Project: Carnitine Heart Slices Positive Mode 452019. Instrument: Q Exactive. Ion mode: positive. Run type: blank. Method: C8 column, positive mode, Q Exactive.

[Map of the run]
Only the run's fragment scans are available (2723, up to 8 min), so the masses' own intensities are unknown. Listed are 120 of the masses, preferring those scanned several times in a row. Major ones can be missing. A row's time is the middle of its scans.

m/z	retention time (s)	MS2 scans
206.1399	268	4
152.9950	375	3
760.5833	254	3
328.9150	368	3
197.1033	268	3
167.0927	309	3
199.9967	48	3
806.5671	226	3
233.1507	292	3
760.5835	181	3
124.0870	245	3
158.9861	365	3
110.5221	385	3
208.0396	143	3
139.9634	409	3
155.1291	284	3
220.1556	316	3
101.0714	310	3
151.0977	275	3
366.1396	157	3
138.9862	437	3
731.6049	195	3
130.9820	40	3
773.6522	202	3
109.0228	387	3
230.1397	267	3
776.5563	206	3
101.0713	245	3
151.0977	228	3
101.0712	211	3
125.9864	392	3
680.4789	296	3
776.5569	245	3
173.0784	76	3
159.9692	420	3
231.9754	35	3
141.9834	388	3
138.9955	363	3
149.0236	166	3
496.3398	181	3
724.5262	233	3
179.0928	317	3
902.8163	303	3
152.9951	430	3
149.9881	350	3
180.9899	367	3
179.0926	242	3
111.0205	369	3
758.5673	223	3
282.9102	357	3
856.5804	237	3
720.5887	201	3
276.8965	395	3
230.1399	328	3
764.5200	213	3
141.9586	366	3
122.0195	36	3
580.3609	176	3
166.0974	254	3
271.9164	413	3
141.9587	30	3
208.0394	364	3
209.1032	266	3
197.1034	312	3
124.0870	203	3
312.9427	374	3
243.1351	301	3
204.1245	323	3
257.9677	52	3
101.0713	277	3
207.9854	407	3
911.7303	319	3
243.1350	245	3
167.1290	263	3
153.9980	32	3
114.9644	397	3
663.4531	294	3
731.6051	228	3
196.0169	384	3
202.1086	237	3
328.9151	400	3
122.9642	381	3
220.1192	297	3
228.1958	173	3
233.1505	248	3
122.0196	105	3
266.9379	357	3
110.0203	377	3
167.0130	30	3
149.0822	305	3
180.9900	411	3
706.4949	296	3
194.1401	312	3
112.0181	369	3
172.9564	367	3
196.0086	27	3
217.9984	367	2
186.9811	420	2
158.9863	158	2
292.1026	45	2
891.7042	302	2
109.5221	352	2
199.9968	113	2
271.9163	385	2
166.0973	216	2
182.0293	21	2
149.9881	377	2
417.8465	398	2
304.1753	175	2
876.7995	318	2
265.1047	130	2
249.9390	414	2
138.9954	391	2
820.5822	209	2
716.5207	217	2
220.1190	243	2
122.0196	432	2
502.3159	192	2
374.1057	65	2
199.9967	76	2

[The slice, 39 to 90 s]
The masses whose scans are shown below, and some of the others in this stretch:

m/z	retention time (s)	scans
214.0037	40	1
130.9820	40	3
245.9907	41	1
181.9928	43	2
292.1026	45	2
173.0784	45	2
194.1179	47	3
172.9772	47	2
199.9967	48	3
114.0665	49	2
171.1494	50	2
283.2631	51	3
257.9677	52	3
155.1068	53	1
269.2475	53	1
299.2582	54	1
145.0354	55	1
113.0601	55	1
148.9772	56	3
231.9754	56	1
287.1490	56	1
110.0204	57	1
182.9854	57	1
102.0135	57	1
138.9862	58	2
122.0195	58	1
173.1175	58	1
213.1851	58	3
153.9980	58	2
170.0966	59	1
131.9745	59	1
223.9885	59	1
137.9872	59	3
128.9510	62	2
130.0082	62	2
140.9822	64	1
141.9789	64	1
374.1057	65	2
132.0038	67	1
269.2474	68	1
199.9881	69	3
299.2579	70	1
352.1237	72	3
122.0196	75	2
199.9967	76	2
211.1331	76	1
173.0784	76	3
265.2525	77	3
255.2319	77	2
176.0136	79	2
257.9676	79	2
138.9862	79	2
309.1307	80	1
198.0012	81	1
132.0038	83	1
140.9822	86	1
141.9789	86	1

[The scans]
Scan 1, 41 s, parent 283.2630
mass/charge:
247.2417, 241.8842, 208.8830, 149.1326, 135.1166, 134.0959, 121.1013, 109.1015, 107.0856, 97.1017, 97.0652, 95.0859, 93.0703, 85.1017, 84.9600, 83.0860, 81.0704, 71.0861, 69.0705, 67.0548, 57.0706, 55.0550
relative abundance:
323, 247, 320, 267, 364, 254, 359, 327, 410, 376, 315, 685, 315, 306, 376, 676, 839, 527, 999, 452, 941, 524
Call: Level 3: C18H34O2 | [M+H]+ | FA 18:1 or isomer.
Assigned peaks:
- 247.2417 = C18H31+ (loss of 2 H2O)
- 149.1326 = C11H17+
- 135.1166 = C10H15+
- 121.1013 = C9H13+
- 109.1015 = C8H13+
- 107.0856 = C8H11+
- 97.1017 = C7H13+
- 97.0652 = C6H9O+
- 95.0859 = C7H11+
- 93.0703 = C7H9+
- 85.1017 = C6H13+
- 83.0860 = C6H11+
- 81.0704 = C6H9+
- 71.0861 = C5H11+
- 69.0705 = C5H9+
- 67.0548 = C5H7+
- 57.0706 = C4H9+
- 55.0550 = C4H7+

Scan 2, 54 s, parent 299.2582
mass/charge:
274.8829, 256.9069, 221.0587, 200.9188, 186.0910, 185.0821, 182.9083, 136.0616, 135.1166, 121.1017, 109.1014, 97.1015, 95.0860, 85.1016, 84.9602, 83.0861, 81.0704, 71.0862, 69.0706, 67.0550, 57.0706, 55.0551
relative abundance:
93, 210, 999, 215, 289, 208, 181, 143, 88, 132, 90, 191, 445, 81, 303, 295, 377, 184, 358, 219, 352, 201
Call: Ion formula C18H35O3+; adduct and structure open.
Ranked candidates:
- FA 18:1+1O, CCCCCCCCC1OC1CCCCCCCC(=O)O as [M+H]+: 10%
- 12-Oxooctadecanoic acid, CCCCCCC(=O)CCCCCCCCCCC(=O)O as [M+H]+: 5%
- 9,10-Dihydroxystearic acid, CCCCCCCCC(O)C(O)CCCCCCCC(=O)O as [M+H-H2O]+: 4%
- something else: 81%
Assigned peaks:
- 135.1166 = C10H15+
- 121.1017 = C9H13+
- 109.1014 = C8H13+
- 97.1015 = C7H13+
- 95.0860 = C7H11+
- 85.1016 = C6H13+
- 83.0861 = C6H11+
- 81.0704 = C6H9+
- 71.0862 = C5H11+
- 69.0706 = C5H9+
- 67.0550 = C5H7+
- 57.0706 = C4H9+
- 55.0551 = C4H7+

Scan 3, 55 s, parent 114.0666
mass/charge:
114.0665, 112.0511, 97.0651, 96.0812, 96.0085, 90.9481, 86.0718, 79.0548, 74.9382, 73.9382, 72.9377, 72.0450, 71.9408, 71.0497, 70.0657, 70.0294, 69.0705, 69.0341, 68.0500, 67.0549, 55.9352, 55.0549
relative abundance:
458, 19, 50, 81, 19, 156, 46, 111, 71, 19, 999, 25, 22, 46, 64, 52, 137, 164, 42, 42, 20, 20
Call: Best ion formula, uncertain: C4H8N3O+.

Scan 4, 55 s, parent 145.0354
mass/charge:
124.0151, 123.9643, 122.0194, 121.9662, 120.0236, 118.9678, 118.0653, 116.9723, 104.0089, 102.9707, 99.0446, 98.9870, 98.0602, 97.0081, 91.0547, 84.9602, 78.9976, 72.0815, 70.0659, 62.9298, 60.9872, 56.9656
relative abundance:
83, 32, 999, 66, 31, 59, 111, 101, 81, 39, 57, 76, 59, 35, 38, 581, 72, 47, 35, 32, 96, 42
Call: Not annotated.

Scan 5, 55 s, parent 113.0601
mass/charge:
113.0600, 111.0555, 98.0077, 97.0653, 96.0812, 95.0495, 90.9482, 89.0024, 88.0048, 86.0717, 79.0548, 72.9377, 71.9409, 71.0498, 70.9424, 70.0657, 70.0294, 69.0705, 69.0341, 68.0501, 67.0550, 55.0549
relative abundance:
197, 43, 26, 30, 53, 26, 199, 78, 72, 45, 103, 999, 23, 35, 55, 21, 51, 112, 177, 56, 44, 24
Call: Best ion formula, uncertain: C6H9O2+. Possibly formed in the source. Some main peaks are unassigned, so the spectrum may be mixed.

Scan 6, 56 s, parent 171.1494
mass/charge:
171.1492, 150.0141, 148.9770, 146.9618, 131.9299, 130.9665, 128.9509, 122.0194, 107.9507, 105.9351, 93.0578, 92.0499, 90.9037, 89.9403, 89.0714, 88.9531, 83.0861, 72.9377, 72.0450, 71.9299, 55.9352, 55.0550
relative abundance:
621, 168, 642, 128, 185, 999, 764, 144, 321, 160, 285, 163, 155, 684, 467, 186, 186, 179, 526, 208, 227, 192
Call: Best ion formula, uncertain: C9H19N2O+. A better scan would help confirm this. Some main peaks are unassigned, so the spectrum may be mixed.

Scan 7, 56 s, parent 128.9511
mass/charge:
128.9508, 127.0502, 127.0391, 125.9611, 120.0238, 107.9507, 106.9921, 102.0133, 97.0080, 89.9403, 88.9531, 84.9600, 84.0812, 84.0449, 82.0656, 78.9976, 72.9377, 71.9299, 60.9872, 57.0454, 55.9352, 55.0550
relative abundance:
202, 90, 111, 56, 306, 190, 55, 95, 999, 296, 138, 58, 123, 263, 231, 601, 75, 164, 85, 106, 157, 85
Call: Not annotated.

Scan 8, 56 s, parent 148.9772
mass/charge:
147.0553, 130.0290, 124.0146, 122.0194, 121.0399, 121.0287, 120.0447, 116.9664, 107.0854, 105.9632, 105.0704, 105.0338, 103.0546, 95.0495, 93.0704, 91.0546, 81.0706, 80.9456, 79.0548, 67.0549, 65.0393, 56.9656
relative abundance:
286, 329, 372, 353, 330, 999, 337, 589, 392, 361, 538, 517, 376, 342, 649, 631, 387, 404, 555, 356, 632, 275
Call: Unassigned.

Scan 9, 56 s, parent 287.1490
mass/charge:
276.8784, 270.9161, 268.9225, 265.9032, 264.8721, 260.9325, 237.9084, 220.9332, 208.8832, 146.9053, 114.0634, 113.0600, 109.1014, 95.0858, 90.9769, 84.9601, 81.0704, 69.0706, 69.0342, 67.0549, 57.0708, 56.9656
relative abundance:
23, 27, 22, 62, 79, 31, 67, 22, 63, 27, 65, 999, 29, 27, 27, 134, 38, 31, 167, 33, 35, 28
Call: Tentatively C=C(C)C(=O)OCCOCCOCCOC(=O)C(=C)C or a related isomer (C14H22O6, [M+H]+).
Ranked candidates for C14H22O6 [M+H]+:
- C=C(C)C(=O)OCCOCCOCCOC(=O)C(=C)C: 38%
- something else: 62%
Assigned peaks:
- 113.0600 = C6H9O2+
- 69.0342 = C4H5O+

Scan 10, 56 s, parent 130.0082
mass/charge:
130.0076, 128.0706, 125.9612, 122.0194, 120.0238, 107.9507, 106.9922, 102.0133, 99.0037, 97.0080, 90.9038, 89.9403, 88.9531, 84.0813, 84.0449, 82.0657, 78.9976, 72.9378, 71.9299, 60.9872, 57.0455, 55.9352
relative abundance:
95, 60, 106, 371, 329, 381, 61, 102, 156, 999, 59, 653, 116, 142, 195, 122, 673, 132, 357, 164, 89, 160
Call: Precursor loses CO to 102.0133.

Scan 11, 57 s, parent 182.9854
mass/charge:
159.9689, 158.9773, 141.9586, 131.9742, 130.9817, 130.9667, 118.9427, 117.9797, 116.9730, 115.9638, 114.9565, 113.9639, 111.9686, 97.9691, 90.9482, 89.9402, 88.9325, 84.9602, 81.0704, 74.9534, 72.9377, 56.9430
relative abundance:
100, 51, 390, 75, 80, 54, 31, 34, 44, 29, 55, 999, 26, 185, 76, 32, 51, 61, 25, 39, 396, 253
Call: Reads as inorganic or metal-containing ion.

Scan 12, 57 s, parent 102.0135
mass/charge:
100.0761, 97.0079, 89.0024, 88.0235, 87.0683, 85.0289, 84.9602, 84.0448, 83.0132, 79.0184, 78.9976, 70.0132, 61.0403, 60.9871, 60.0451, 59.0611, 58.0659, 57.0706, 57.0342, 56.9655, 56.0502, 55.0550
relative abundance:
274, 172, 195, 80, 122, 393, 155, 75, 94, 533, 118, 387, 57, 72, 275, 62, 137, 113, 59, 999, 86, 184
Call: Low-mass fragments fit 57.0342 C3H5O+.

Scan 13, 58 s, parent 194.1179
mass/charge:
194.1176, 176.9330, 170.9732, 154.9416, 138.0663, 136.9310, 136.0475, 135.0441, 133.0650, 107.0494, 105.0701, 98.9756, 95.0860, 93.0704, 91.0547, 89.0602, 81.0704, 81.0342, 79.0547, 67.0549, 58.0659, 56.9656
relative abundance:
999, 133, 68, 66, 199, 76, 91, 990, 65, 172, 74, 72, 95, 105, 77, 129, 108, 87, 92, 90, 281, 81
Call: Ion C11H16NO2+, likely [M+H]+ of C11H15NO2; structure open.
Assigned peaks:
- 194.1176 = C11H16NO2+ (precursor)
- 135.0441 = C8H7O2+ (loss of C3H9N)
- 133.0650 = C9H9O+ (loss of C2H7NO)
- 107.0494 = C7H7O+ (loss of C4H9NO)
- 105.0701 = C8H9+ (loss of C3H7NO2)
- 95.0860 = C7H11+ (loss of C4H5NO2)
- 93.0704 = C7H9+
- 91.0547 = C7H7+
- 81.0704 = C6H9+
- 81.0342 = C5H5O+
- 79.0547 = C6H7+
- 67.0549 = C5H7+
- 58.0659 = C3H8N+

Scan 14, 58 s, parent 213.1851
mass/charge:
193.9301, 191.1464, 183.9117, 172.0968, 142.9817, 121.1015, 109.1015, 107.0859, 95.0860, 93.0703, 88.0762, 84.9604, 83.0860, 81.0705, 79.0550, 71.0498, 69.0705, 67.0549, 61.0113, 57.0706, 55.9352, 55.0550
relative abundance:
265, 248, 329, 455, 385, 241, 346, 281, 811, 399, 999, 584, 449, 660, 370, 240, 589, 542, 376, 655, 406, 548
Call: Low-mass fragments fit 109.1015 C8H13+, 95.0860 C7H11+, 83.0860 C6H11+, 81.0705 C6H9+, 71.0498 C4H7O+, 69.0705 C5H9+, 67.0549 C5H7+, 57.0706 C4H9+, 55.0550 C4H7+.

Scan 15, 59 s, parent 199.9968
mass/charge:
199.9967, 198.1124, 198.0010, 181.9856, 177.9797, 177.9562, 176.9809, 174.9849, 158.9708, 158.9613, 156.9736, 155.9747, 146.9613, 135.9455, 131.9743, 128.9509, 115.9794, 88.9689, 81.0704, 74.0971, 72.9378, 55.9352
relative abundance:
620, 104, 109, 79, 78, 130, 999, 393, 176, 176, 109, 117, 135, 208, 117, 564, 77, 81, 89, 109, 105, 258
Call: Reads as inorganic or metal-containing ion.

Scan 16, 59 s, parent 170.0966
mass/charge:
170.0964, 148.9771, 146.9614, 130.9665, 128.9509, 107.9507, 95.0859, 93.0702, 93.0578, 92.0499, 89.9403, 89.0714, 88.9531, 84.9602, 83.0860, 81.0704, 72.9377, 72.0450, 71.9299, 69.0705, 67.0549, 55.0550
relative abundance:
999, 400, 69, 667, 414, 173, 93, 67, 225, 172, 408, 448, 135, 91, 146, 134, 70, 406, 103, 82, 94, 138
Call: Best ion formula, uncertain: C12H12N+. Some main peaks are unassigned, so the spectrum may be mixed.

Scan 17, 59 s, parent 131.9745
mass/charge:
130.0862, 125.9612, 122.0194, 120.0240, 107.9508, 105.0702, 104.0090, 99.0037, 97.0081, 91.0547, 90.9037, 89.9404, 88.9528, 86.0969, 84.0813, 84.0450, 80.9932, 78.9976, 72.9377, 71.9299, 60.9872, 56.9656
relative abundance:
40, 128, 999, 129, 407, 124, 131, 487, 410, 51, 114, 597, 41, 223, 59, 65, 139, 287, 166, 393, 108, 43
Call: No annotation.

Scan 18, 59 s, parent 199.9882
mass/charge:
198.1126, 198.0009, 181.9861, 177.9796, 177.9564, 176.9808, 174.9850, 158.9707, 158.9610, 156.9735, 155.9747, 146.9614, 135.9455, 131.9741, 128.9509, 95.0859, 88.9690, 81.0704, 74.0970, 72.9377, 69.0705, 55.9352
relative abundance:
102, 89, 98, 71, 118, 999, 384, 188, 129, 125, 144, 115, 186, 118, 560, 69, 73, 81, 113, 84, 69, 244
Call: Reads as inorganic or metal-containing ion.

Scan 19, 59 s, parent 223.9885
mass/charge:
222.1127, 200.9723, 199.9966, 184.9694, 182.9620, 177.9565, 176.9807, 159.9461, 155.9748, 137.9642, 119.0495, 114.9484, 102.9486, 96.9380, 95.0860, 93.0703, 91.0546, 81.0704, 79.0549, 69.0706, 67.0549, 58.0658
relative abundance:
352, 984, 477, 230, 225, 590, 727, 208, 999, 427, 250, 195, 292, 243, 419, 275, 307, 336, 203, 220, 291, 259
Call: Reads as inorganic or metal-containing ion. A better scan would help confirm this.

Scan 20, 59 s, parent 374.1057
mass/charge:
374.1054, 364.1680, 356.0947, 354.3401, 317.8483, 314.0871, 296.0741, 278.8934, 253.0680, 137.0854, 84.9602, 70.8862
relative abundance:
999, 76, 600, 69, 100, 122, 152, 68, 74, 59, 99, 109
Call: Tentatively CC(=O)NC1C(O)CC(O)(C(=O)O)OC1C(O)C(CO)OC(C)=O or a related isomer (C13H21NO10, [M+Na]+). A better scan would help confirm this.
Assigned peaks:
- 374.1054 = C13H21NNaO10+ (precursor)
- 356.0947 = C13H19NNaO9+ (loss of H2O)
- 296.0741 = C11H15NNaO7+ (loss of C2H6O3)
- 253.0680 = C10H14NaO6+

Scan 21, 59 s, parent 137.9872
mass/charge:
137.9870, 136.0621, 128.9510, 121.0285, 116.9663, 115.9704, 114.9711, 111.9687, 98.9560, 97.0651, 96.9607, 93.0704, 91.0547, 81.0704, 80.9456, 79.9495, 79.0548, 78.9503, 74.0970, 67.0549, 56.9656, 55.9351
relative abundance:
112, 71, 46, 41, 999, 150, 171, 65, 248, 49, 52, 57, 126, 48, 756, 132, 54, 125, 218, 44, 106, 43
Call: Unassigned.

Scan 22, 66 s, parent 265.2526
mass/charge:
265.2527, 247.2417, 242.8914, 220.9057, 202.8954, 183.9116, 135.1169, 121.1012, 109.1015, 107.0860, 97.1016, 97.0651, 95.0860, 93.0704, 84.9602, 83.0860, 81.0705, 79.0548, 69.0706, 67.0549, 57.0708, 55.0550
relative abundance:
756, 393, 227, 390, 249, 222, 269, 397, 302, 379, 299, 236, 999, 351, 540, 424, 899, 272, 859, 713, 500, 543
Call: Ion formula C18H33O+; adduct and structure open. Likely class: Fatty Acyls.
Assigned peaks:
- 265.2527 = C18H33O+ (precursor)
- 247.2417 = C18H31+ (loss of H2O)
- 135.1169 = C10H15+
- 121.1012 = C9H13+
- 109.1015 = C8H13+
- 107.0860 = C8H11+
- 97.1016 = C7H13+
- 97.0651 = C6H9O+
- 95.0860 = C7H11+
- 93.0704 = C7H9+
- 83.0860 = C6H11+
- 81.0705 = C6H9+
- 79.0548 = C6H7+
- 69.0706 = C5H9+
- 67.0549 = C5H7+
- 57.0708 = C4H9+
- 55.0550 = C4H7+

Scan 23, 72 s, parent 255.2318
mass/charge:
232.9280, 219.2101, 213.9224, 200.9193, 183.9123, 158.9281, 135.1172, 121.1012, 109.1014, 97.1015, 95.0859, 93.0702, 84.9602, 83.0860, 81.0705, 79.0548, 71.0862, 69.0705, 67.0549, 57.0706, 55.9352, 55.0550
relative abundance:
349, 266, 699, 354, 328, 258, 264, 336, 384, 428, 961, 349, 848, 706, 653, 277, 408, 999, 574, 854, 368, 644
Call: Ion formula C16H31O2+; adduct and structure open.
Assigned peaks:
- 135.1172 = C10H15+
- 121.1012 = C9H13+
- 109.1014 = C8H13+
- 97.1015 = C7H13+
- 95.0859 = C7H11+
- 93.0702 = C7H9+
- 83.0860 = C6H11+
- 81.0705 = C6H9+
- 79.0548 = C6H7+
- 71.0862 = C5H11+
- 69.0705 = C5H9+
- 67.0549 = C5H7+
- 57.0706 = C4H9+
- 55.0550 = C4H7+

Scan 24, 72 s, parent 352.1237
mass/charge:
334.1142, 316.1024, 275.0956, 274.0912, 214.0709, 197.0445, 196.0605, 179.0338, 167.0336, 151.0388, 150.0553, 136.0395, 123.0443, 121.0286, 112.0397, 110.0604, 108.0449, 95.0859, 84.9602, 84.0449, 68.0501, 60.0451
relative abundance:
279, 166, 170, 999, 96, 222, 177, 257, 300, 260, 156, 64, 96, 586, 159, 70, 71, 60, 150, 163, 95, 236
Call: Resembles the [M+H]+ spectrum of Aceneuramic acid (CC(=O)NC(C(O)CC(=O)C(=O)O)C(O)C(O)C(O)CO, m/z 310.1133); the precursor differs by +C2H2O. So [M+H]+ of C13H21NO10. Treat the relationship as a lead only.
Assigned peaks:
- 334.1142 = C13H20NO9+ (loss of H2O)
- 316.1024 = C13H18NO8+ (loss of 2 H2O)
- 214.0709 = C9H12NO5+
- 179.0338 = C9H7O4+
- 167.0336 = C8H7O4+
- 151.0388 = C8H7O3+
- 150.0553 = C8H8NO2+
- 136.0395 = C7H6NO2+
- 123.0443 = C7H7O2+
- 121.0286 = C7H5O2+
- 112.0397 = C5H6NO2+
- 110.0604 = C6H8NO+
- 108.0449 = C6H6NO+
- 84.0449 = C4H6NO+
- 68.0501 = C4H6N+
- 60.0451 = C2H6NO+

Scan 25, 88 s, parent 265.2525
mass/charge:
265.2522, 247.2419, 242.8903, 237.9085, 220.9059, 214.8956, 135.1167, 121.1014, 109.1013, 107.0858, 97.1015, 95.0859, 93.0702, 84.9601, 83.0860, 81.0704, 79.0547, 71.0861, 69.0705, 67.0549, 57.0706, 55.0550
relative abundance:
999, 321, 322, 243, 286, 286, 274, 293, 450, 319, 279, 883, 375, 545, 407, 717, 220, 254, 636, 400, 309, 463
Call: Ion formula C18H33O+; adduct and structure open.
Assigned peaks:
- 265.2522 = C18H33O+ (precursor)
- 247.2419 = C18H31+ (loss of H2O)
- 135.1167 = C10H15+
- 121.1014 = C9H13+
- 109.1013 = C8H13+
- 107.0858 = C8H11+
- 97.1015 = C7H13+
- 95.0859 = C7H11+
- 93.0702 = C7H9+
- 83.0860 = C6H11+
- 81.0704 = C6H9+
- 79.0547 = C6H7+
- 71.0861 = C5H11+
- 69.0705 = C5H9+
- 67.0549 = C5H7+
- 57.0706 = C4H9+
- 55.0550 = C4H7+

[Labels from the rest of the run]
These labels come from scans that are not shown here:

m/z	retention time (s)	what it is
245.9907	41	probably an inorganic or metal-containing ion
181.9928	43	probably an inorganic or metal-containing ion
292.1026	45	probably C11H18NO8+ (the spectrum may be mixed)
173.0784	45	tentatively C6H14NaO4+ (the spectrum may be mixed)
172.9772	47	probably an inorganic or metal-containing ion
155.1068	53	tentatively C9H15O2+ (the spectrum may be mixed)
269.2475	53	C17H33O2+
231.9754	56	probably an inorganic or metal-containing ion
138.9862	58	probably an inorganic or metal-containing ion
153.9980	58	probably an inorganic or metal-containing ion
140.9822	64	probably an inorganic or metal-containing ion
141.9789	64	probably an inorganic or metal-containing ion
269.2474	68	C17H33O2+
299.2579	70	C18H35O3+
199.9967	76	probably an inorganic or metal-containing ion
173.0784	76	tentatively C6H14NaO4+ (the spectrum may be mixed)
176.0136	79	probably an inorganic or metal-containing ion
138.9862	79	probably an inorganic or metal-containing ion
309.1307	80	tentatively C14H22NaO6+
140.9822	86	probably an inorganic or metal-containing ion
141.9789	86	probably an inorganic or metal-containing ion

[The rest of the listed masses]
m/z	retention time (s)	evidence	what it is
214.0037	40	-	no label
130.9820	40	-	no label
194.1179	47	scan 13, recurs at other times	probably C11H15NO2 [M+H]+ (perhaps background, or a peak's tail)
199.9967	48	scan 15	probably an inorganic or metal-containing ion
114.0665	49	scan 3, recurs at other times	tentatively C4H8N3O+ (perhaps background, or a peak's tail)
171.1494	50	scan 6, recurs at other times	tentatively C9H19N2O+ (the spectrum may be mixed) (perhaps background, or a peak's tail)
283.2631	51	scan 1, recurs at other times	tentatively FA 18:1 or an isomer, C18H34O2 [M+H]+ (perhaps background, or a peak's tail)
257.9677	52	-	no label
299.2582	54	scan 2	C18H35O3+
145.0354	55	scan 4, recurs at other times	no label (perhaps background, or a peak's tail)
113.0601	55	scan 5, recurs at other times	tentatively C6H9O2+ (the spectrum may be mixed) (perhaps background, or a peak's tail)
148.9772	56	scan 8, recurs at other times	no label (perhaps background, or a peak's tail)
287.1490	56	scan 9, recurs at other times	tentatively C=C(C)C(=O)OCCOCCOCCOC(=O)C(=C)C or an isomer, C14H22O6 [M+H]+, usually a lab contaminant (perhaps background, or a peak's tail)
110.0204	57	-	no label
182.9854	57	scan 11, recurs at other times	probably an inorganic or metal-containing ion (perhaps background, or a peak's tail)
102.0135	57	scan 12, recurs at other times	no label (perhaps background, or a peak's tail)
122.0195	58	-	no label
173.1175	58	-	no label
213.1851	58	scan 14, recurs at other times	no label (perhaps background, or a peak's tail)
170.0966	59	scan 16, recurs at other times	tentatively C12H12N+ (the spectrum may be mixed) (perhaps background, or a peak's tail)
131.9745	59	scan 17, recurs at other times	no label (perhaps background, or a peak's tail)
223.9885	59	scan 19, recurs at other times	probably an inorganic or metal-containing ion (perhaps background, or a peak's tail)
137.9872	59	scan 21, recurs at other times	no label (perhaps background, or a peak's tail)
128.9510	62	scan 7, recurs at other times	no label (perhaps background, or a peak's tail)
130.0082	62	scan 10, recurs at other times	no label (perhaps background, or a peak's tail)
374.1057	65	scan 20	tentatively CC(=O)NC1C(O)CC(O)(C(=O)O)OC1C(O)C(CO)OC(C)=O or an isomer, C13H21NO10 [M+Na]+
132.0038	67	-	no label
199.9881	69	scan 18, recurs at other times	probably an inorganic or metal-containing ion (perhaps background, or a peak's tail)
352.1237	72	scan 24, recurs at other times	probably C13H21NO10 [M+H]+ (perhaps background, or a peak's tail)
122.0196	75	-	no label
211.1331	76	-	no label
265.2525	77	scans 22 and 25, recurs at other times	C18H33O+ (perhaps background, or a peak's tail)
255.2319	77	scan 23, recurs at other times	C16H31O2+ (perhaps background, or a peak's tail)
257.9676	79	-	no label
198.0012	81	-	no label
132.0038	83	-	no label